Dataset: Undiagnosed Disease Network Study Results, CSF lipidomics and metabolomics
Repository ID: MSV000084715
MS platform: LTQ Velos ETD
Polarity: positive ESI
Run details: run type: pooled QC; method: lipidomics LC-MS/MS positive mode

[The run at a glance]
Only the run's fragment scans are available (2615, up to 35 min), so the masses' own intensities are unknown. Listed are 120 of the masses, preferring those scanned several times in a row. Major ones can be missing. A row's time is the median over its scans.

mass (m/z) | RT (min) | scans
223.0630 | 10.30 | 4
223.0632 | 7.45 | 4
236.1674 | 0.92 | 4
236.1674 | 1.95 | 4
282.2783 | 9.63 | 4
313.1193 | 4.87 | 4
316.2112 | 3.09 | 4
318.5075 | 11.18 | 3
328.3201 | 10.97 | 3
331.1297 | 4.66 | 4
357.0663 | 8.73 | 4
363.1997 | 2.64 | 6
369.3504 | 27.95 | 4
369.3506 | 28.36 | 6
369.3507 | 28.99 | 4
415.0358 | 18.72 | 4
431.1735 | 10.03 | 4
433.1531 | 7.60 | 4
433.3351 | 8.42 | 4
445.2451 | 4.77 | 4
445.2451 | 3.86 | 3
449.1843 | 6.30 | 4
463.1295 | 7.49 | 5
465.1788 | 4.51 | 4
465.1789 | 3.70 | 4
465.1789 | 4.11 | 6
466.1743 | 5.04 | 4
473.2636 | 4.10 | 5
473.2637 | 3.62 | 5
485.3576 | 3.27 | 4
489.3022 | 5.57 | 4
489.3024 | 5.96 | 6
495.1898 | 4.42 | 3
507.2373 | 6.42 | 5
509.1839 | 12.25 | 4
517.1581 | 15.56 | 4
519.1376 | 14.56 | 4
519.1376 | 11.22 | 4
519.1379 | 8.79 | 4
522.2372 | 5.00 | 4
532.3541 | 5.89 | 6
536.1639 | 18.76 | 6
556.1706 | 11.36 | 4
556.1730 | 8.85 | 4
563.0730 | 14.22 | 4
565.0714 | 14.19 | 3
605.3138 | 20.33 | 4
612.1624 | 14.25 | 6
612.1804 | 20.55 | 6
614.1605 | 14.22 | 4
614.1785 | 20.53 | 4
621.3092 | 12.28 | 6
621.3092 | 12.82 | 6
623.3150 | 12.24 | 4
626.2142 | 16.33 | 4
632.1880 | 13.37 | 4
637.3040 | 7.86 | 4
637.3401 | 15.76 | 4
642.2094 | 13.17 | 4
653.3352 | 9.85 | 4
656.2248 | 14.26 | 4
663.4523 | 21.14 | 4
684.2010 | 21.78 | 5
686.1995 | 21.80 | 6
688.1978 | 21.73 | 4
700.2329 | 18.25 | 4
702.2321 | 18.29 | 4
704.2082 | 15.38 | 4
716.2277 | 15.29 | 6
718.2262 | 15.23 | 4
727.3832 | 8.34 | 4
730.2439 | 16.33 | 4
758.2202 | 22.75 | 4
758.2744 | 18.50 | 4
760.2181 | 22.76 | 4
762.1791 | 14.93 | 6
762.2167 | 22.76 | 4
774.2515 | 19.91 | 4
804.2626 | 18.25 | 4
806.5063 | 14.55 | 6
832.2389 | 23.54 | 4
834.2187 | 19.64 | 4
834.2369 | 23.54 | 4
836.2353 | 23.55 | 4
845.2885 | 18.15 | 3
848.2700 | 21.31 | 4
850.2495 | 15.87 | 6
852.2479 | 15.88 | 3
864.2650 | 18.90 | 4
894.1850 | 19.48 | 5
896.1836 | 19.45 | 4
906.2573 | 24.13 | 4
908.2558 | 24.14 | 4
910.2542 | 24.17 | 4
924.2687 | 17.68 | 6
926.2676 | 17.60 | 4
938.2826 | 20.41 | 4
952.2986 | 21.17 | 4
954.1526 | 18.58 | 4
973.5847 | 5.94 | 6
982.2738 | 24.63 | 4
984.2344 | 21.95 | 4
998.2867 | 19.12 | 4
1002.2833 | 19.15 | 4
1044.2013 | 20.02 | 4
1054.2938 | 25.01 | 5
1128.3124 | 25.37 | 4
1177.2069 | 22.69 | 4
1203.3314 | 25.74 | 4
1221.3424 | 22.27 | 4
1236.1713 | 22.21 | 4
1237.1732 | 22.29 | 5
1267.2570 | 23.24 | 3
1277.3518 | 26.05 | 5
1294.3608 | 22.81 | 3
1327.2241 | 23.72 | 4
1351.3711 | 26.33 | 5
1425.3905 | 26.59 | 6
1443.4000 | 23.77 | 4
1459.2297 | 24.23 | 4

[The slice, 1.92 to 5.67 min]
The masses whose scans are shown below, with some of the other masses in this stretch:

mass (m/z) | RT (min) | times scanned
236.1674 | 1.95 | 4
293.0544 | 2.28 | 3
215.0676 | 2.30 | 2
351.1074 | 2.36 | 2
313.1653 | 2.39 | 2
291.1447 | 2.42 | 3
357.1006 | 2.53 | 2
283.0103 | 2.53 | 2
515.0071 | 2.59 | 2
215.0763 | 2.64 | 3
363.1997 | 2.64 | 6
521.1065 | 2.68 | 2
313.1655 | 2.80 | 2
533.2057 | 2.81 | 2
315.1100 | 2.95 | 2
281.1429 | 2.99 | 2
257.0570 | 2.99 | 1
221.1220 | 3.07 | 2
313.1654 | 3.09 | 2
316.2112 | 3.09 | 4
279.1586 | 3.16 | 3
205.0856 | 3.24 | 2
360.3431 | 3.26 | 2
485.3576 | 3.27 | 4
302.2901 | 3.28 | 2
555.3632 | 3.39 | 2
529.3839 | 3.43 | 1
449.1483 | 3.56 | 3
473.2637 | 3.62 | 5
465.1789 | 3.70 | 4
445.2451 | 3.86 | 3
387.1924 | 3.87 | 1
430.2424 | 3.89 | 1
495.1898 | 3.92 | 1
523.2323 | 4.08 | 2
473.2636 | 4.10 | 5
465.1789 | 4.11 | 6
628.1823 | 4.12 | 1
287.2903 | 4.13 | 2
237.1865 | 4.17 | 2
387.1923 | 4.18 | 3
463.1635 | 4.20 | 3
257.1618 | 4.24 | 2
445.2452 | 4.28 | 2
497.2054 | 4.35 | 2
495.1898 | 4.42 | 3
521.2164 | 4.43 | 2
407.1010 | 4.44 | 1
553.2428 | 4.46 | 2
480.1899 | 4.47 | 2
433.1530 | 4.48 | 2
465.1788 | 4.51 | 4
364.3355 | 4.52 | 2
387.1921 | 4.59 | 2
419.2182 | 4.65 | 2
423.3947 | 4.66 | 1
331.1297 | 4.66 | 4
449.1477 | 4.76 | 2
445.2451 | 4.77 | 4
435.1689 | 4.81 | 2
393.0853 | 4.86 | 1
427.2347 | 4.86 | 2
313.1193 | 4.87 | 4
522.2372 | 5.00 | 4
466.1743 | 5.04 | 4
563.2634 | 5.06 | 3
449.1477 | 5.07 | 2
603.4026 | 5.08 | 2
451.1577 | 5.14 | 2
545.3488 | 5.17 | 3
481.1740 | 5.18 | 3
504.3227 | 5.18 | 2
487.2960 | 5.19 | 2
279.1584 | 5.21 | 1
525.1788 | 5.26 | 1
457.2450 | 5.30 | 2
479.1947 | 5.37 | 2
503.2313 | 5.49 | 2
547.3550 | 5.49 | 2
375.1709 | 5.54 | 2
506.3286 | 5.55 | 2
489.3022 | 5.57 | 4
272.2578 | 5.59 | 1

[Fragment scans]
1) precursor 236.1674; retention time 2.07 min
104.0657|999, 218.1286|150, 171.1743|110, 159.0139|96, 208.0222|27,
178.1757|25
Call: Formula candidates: C11H26NO2S+ 0.15. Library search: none.

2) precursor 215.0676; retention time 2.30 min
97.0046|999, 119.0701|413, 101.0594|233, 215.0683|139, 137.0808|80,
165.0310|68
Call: Ion formula probably C6H16O6P+. Confidence 0.68.
Assigned peaks: 215.0683 C6H16O6P+ precursor; 165.0310 C5H10O4P+; 119.0701 C5H11O3+; 101.0594 C5H9O2+; 97.0046 CH6O3P+

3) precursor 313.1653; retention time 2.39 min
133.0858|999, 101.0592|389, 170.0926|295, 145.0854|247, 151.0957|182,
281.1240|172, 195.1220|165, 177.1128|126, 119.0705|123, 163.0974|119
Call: Formula candidates: C16H25O6+ 0.71. The first would be C16H24O6 as [M+H]+. Under C16H25O6+: assigned product ions: 195.1220 C8H19O5+, 177.1128 C8H17O4+, 163.0974 C7H15O4+, 151.0957 C6H15O4+, 145.0854 C7H13O3+, 133.0858 C6H13O3+, 119.0705 C5H11O3+, 101.0592 C5H9O2+. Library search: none.

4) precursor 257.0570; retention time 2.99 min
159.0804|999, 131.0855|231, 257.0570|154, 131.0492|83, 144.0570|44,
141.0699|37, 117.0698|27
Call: Neutral losses: H3PO4 to 159.0804. Formula candidates: C11H14O5P+ 0.57; C13H14KO3+ 0.08. The first would be C11H13O5P as [M+H]+. Under C11H14O5P+: fragments: 159.0804 C11H11O+, 131.0855 C10H11+, 131.0492 C9H7O+. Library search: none.

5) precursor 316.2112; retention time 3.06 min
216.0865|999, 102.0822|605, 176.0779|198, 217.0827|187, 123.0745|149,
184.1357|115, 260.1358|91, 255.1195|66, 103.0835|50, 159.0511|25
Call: Ion formula C16H30NO5+; adduct and structure open. A better scan would help confirm this.

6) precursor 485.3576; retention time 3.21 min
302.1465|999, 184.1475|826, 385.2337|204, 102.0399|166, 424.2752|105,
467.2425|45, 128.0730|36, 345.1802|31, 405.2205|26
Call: Likely formula C26H48N2O6 ([M+H]+, ion C26H49N2O6+). A better scan would help confirm this. Confidence 0.92.
Assigned peaks: 385.2337 C19H33N2O6+
Possible structures for C26H48N2O6 [M+H]+ (probability): CC1(C)CC(OC(=O)CCC(=O)OC2CC(C)(C)N(CCO)C(C)(C)C2)CC(C)(C)N1CCO (0.44); CCON1C(C)(C)CC(OC(=O)CCC(=O)OC2CC(C)(C)N(OCC)C(C)(C)C2)CC1(C)C (0.05); none of these (0.51)

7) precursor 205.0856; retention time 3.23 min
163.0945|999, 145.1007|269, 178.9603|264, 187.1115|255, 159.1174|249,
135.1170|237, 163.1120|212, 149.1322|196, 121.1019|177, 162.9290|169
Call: Ion formula probably C12H13O3+.

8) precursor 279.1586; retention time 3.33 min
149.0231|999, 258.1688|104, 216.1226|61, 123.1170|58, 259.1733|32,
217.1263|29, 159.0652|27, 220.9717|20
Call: Likely formula C16H22O4 ([M+H]+, ion C16H23O4+). Confidence 0.87. Likely class: Benzene and substituted derivatives. A better scan would help confirm this.
Assigned peaks: 149.0231 C8H5O3+; 123.1170 C9H15+
Possible structures for C16H22O4 [M+H]+ (probability): Dibutyl phthalate, CCCCOC(=O)c1ccccc1C(=O)OCCCC (0.31); Diisobutyl phthalate, CC(C)COC(=O)c1ccccc1C(=O)OCC(C)C (0.06); Octyl hydrogen phthalate, CCCCCCCCOC(=O)c1ccccc1C(=O)O (0.06); none of these (0.57)

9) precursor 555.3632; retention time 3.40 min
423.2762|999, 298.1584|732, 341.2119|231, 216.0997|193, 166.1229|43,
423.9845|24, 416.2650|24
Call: Likely formula C29H50N2O8 ([M+H]+, ion C29H51N2O8+). A better scan would help confirm this. Confidence 0.77.
Assigned peaks: 423.2762 C24H39O6+; 298.1584 C22H20N+; 166.1229 C10H16NO+

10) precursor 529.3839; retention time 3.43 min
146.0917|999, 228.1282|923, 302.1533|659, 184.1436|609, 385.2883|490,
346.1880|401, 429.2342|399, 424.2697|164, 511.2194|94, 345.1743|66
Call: Ion formula C28H53N2O7+; adduct and structure open. A better scan would help confirm this. Much of the strong signal is not assigned to this ion.

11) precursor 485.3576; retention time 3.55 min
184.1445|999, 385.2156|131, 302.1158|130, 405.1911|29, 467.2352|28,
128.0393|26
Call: Ion formula probably C26H49N2O6+. A better scan would help confirm this. Confidence 0.78.

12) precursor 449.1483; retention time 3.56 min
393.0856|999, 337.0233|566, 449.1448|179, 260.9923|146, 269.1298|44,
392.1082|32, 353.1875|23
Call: Neutral losses: C4H8 to 393.0856. Formula candidates: C21H26N2O7P+ 0.15. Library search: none.

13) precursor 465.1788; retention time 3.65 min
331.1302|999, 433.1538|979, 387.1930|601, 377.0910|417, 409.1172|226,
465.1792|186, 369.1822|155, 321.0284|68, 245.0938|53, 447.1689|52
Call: Neutral losses: CH4O to 433.1538, C4H8 to 409.1172. Formula candidates: C24H25N4O6+ 0.28; C21H29N4O6S+ 0.08. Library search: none.

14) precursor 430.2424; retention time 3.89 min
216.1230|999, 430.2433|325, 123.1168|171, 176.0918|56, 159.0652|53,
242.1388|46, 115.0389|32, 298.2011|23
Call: [M+H]+ of C21H35NO8, probably COC(=O)CCC(=O)OCCN1C(C)(C)CC(OC(=O)CCC(=O)OC)CC1(C)C. Confidence 0.76.
Assigned peaks: 430.2433 C21H36NO8+ precursor; 242.1388 C12H20NO4+; 216.1230 C10H18NO4+; 176.0918 C7H14NO4+; 159.0652 C7H11O4+ from *CCOC(=O)CCC(=O)OC; 123.1168 C9H15+
Possible structures for C21H35NO8 [M+H]+ (probability): COC(=O)CCC(=O)OCCN1C(C)(C)CC(OC(=O)CCC(=O)OC)CC1(C)C (0.76); none of these (0.24)

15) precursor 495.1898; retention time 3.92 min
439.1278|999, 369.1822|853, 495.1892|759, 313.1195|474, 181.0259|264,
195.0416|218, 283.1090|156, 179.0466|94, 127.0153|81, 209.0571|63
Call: Neutral losses: C4H8 to 439.1278. Formula candidates: C21H37O9P2+ 0.14. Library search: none.

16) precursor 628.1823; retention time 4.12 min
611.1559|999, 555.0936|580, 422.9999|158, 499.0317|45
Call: Neutral losses: NH3 to 611.1559. Formula candidates: C22H34N3O18+ 0.40; C34H30NO11+ 0.22. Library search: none.

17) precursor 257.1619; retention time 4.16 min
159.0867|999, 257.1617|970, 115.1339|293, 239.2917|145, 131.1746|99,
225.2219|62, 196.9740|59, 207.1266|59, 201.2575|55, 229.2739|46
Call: Ion formula probably C14H22N2NaO+. Another ion of the same compound would help confirm this. Much of the strong signal is not assigned to this ion.

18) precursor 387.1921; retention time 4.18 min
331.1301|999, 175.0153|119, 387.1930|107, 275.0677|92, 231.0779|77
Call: Neutral losses: C4H8 to 331.1301. Formula candidates: C21H27N2O5+ 0.51; C19H32O6P+ 0.25. The first would be C21H26N2O5 as [M+H]+. Under C21H27N2O5+: fragment formulas: 331.1301 C17H19N2O5+, 275.0677 C13H11N2O5+, 231.0779 C12H11N2O3+. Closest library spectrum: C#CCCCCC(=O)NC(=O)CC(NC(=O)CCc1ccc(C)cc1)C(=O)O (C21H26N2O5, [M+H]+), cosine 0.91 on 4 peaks; too weak to name it.

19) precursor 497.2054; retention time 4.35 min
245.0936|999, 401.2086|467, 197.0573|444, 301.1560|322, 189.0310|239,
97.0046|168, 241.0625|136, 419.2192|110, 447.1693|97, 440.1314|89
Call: Ion formula probably C21H39O9P2+. Confidence 0.51.
Assigned peaks: 447.1693 C20H33O7P2+; 401.2086 C20H34O6P+; 301.1560 C15H26O4P+; 245.0936 C11H18O4P+; 241.0625 C11H14O4P+; 197.0573 C6H14O5P+; 189.0310 C7H10O4P+; 97.0046 CH6O3P+

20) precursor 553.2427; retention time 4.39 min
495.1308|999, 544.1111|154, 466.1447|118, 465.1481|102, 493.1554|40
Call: Ion formula probably C29H38NaO9+. A better scan would help confirm this. Much of the strong signal is not assigned to this ion.

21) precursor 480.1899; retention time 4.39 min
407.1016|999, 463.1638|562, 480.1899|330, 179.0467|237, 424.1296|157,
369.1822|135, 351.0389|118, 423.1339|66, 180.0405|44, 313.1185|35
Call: Neutral losses: NH3 to 463.1638, C4H8 to 424.1296. Formula candidates: C29H26N3O4+ 0.34; C27H27N3NaO4+ 0.19. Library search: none.

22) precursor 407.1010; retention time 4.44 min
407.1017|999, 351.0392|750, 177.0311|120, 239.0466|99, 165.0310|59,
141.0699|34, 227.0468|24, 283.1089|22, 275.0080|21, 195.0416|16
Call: Ion formula probably C16H25O8P2+. Confidence 0.61.
Assigned peaks: 407.1017 C16H25O8P2+ precursor; 351.0392 C12H17O8P2+; 177.0311 C6H10O4P+; 165.0310 C5H10O4P+; 141.0699 C11H9+
Possible structures for C16H24O8P2 [M+H]+ (probability): COP1(=O)OCC2(CO1)COP(=O)(Oc1ccc(C(C)(C)C)cc1)OC2 (in silico) (0.14); none of these (0.86)

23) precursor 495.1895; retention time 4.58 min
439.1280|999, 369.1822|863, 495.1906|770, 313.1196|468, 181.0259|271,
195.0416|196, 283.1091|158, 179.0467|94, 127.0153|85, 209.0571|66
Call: Neutral losses: C4H8 to 439.1280. Formula candidates: C21H37O9P2+ 0.13. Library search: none.

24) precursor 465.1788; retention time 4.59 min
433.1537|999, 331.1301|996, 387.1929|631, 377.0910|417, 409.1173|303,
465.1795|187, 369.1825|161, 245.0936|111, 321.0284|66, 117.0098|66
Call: Neutral losses: CH4O to 433.1537, C4H8 to 409.1173. Formula candidates: C24H25N4O6+ 0.29; C21H29N4O6S+ 0.08. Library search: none.

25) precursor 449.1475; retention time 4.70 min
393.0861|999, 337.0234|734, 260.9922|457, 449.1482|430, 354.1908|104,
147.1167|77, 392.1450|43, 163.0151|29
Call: Neutral losses: C4H8 to 393.0861. Formula candidates: C21H26N2O7P+ 0.22. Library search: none.

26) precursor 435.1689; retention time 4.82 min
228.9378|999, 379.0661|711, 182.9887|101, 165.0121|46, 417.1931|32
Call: Ion formula probably C19H33O7P2+. A better scan would help confirm this. Much of the strong signal is not assigned to this ion.

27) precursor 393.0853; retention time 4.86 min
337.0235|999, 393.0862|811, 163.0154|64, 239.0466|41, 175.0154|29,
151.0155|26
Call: Neutral losses: C4H8 to 337.0235. Formula candidates: C16H17N4O6S+ 0.11. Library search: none.

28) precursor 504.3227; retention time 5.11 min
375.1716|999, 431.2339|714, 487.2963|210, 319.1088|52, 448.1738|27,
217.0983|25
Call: Ion formula probably C29H47NO4P+. Confidence 0.59.
Assigned peaks: 487.2963 C29H44O4P+; 431.2339 C25H36O4P+; 375.1716 C21H28O4P+; 319.1088 C17H20O4P+
Possible structures for C29H43O4P [M+NH4]+ (probability): CC(C)(C)c1cc2c(c(C(C)(C)C)c1)OP(=O)(O)Oc1c(cc(C(C)(C)C)cc1C(C)(C)C)C2 (0.47); none of these (0.53)

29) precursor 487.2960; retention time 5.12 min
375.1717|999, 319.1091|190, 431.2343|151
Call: Tentatively CC(C)(C)c1cc2c(c(C(C)(C)C)c1)OP(=O)(O)Oc1c(cc(C(C)(C)C)cc1C(C)(C)C)C2 (C29H43O4P, [M+H]+). Confidence 0.54.
Assigned peaks: 431.2343 C25H36O4P+; 375.1717 C21H28O4P+; 319.1091 C17H20O4P+
Possible structures for C29H43O4P [M+H]+ (probability): CC(C)(C)c1cc2c(c(C(C)(C)C)c1)OP(=O)(O)Oc1c(cc(C(C)(C)C)cc1C(C)(C)C)C2 (0.54); CC(C)(C)c1ccc2c(C(C)(C)C)c1Cc1c(C(C)(C)C)ccc(c1C(C)(C)C)OP(=O)(O)O2 (0.04); COP1(=O)Oc2c(cc(C(C)(C)C)cc2C(C)(C)C)-c2cc(C(C)(C)C)cc(C(C)(C)C)c2O1 (0.04); CC(C)(C)c1cc2c(c(C(C)(C)C)c1)Cc1c(cc(C(C)(C)C)cc1C(C)(C)C)OP(=O)(O)O2 (0.04); none of these (0.34)

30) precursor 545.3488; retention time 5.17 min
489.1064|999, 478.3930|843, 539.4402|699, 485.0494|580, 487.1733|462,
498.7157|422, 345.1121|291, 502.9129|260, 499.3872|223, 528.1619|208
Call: Ion formula probably C31H50N2O4P+. Another ion of the same compound would help confirm this. Much of the strong signal is not assigned to this ion.

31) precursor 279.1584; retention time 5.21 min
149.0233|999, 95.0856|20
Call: [M+H]+ of C16H22O4; a weak lead is Dibutyl phthalate, CCCCOC(=O)c1ccccc1C(=O)OCCCC or something close to it. Confidence 0.52.
Assigned peaks: 149.0233 C8H5O3+

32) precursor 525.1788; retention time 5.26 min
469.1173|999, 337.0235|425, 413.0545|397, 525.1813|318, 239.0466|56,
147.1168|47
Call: Ion formula probably C25H35O8P2+. Confidence 0.67.
Assigned peaks: 525.1813 C25H35O8P2+ precursor; 469.1173 C21H27O8P2+; 413.0545 C17H19O8P2+; 337.0235 C11H15O8P2+; 147.1168 C11H15+
Possible structures for C25H34O8P2 [M+H]+ (probability): CC(C)(C)c1ccc(OP2(=O)OCC3(COP(=O)(Oc4ccccc4)OC3)CO2)c(C(C)(C)C)c1 (in silico) (0.13); none of these (0.87)

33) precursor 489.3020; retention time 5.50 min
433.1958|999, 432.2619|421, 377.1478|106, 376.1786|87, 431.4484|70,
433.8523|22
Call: Ion formula probably C29H44O4P+. The selected precursor is its M+2 isotope peak.

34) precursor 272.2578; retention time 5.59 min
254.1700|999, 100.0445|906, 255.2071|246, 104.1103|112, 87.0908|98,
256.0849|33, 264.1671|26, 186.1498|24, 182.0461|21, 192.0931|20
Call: Ion formula probably C16H34NO2+. A better scan would help confirm this.

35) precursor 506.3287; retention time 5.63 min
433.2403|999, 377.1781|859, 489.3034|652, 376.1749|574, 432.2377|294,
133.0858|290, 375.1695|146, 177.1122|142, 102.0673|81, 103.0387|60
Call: Ion formula probably C29H47NO4P+. The selected precursor is its M+2 isotope peak. Confidence 0.59.

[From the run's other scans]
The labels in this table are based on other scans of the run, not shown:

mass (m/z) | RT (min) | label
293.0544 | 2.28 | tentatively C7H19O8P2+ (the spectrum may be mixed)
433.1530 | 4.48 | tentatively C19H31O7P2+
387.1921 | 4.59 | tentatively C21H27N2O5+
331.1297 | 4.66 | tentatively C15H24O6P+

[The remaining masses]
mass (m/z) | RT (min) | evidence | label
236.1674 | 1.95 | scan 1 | unknown
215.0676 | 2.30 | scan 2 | tentatively C6H16O6P+
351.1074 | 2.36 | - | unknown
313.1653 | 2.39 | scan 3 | unknown
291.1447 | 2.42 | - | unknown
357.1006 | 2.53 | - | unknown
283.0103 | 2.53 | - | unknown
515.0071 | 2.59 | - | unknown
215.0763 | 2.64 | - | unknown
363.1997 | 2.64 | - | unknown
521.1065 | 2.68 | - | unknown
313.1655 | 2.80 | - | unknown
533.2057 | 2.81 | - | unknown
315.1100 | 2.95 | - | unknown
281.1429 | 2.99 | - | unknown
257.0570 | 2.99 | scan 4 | unknown
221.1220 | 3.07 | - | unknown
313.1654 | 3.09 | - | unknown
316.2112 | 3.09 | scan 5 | probably C16H30NO5+
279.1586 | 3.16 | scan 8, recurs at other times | probably C16H22O4 [M+H]+ (perhaps background, or a peak's tail)
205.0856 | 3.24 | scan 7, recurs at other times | tentatively C12H13O3+ (perhaps background, or a peak's tail)
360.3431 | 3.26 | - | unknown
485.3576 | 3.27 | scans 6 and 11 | probably C26H48N2O6 [M+H]+
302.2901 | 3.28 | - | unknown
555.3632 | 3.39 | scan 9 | probably C29H50N2O8 [M+H]+
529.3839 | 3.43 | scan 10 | probably C28H53N2O7+ (the spectrum may be mixed)
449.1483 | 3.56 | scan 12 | unknown
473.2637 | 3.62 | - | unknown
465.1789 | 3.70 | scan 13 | unknown
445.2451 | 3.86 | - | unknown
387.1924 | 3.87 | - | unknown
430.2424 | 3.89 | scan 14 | likely COC(=O)CCC(=O)OCCN1C(C)(C)CC(OC(=O)CCC(=O)OC)CC1(C)C, C21H35NO8 [M+H]+, usually a lab contaminant
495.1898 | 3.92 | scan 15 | unknown
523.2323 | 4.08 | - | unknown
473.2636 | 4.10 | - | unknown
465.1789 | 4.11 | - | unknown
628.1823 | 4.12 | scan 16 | unknown
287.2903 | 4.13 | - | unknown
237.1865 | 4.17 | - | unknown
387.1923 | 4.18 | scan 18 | unknown
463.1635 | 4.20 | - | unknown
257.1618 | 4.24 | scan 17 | tentatively C14H22N2NaO+ (the spectrum may be mixed)
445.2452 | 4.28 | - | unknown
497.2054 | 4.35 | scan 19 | tentatively C21H39O9P2+
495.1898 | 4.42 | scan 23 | unknown
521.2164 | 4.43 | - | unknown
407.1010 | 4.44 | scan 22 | tentatively C16H25O8P2+
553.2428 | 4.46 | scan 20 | tentatively C29H38NaO9+ (the spectrum may be mixed)
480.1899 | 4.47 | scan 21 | unknown
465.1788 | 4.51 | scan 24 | unknown
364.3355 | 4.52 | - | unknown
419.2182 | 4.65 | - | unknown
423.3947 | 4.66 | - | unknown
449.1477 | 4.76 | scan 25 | unknown
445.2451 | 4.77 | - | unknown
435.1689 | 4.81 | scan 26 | tentatively C19H33O7P2+ (the spectrum may be mixed)
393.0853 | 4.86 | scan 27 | unknown
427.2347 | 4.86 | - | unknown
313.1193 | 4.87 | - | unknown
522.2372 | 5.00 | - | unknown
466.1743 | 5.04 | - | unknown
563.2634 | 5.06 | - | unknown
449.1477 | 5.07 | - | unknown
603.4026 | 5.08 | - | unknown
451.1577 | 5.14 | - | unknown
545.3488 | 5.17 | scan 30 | tentatively C31H50N2O4P+ (the spectrum may be mixed)
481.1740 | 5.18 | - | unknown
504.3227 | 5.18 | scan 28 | tentatively C29H47NO4P+
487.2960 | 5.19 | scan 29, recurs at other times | tentatively CC(C)(C)c1cc2c(c(C(C)(C)C)c1)OP(=O)(O)Oc1c(cc(C(C)(C)C)cc1C(C)(C)C)C2, C29H43O4P [M+H]+, usually a lab contaminant (perhaps background, or a peak's tail)
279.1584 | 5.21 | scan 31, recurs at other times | tentatively Dibutyl phthalate or an isomer, C16H22O4 [M+H]+, usually a lab contaminant (perhaps background, or a peak's tail)
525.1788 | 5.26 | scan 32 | tentatively C25H35O8P2+
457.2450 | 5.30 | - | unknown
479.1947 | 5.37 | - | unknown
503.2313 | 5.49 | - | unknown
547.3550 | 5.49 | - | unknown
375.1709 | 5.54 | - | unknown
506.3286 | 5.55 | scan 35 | perhaps an isotope peak of C29H47NO4P+
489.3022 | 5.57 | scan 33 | perhaps an isotope peak of C29H44O4P+
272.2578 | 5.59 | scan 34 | tentatively C16H34NO2+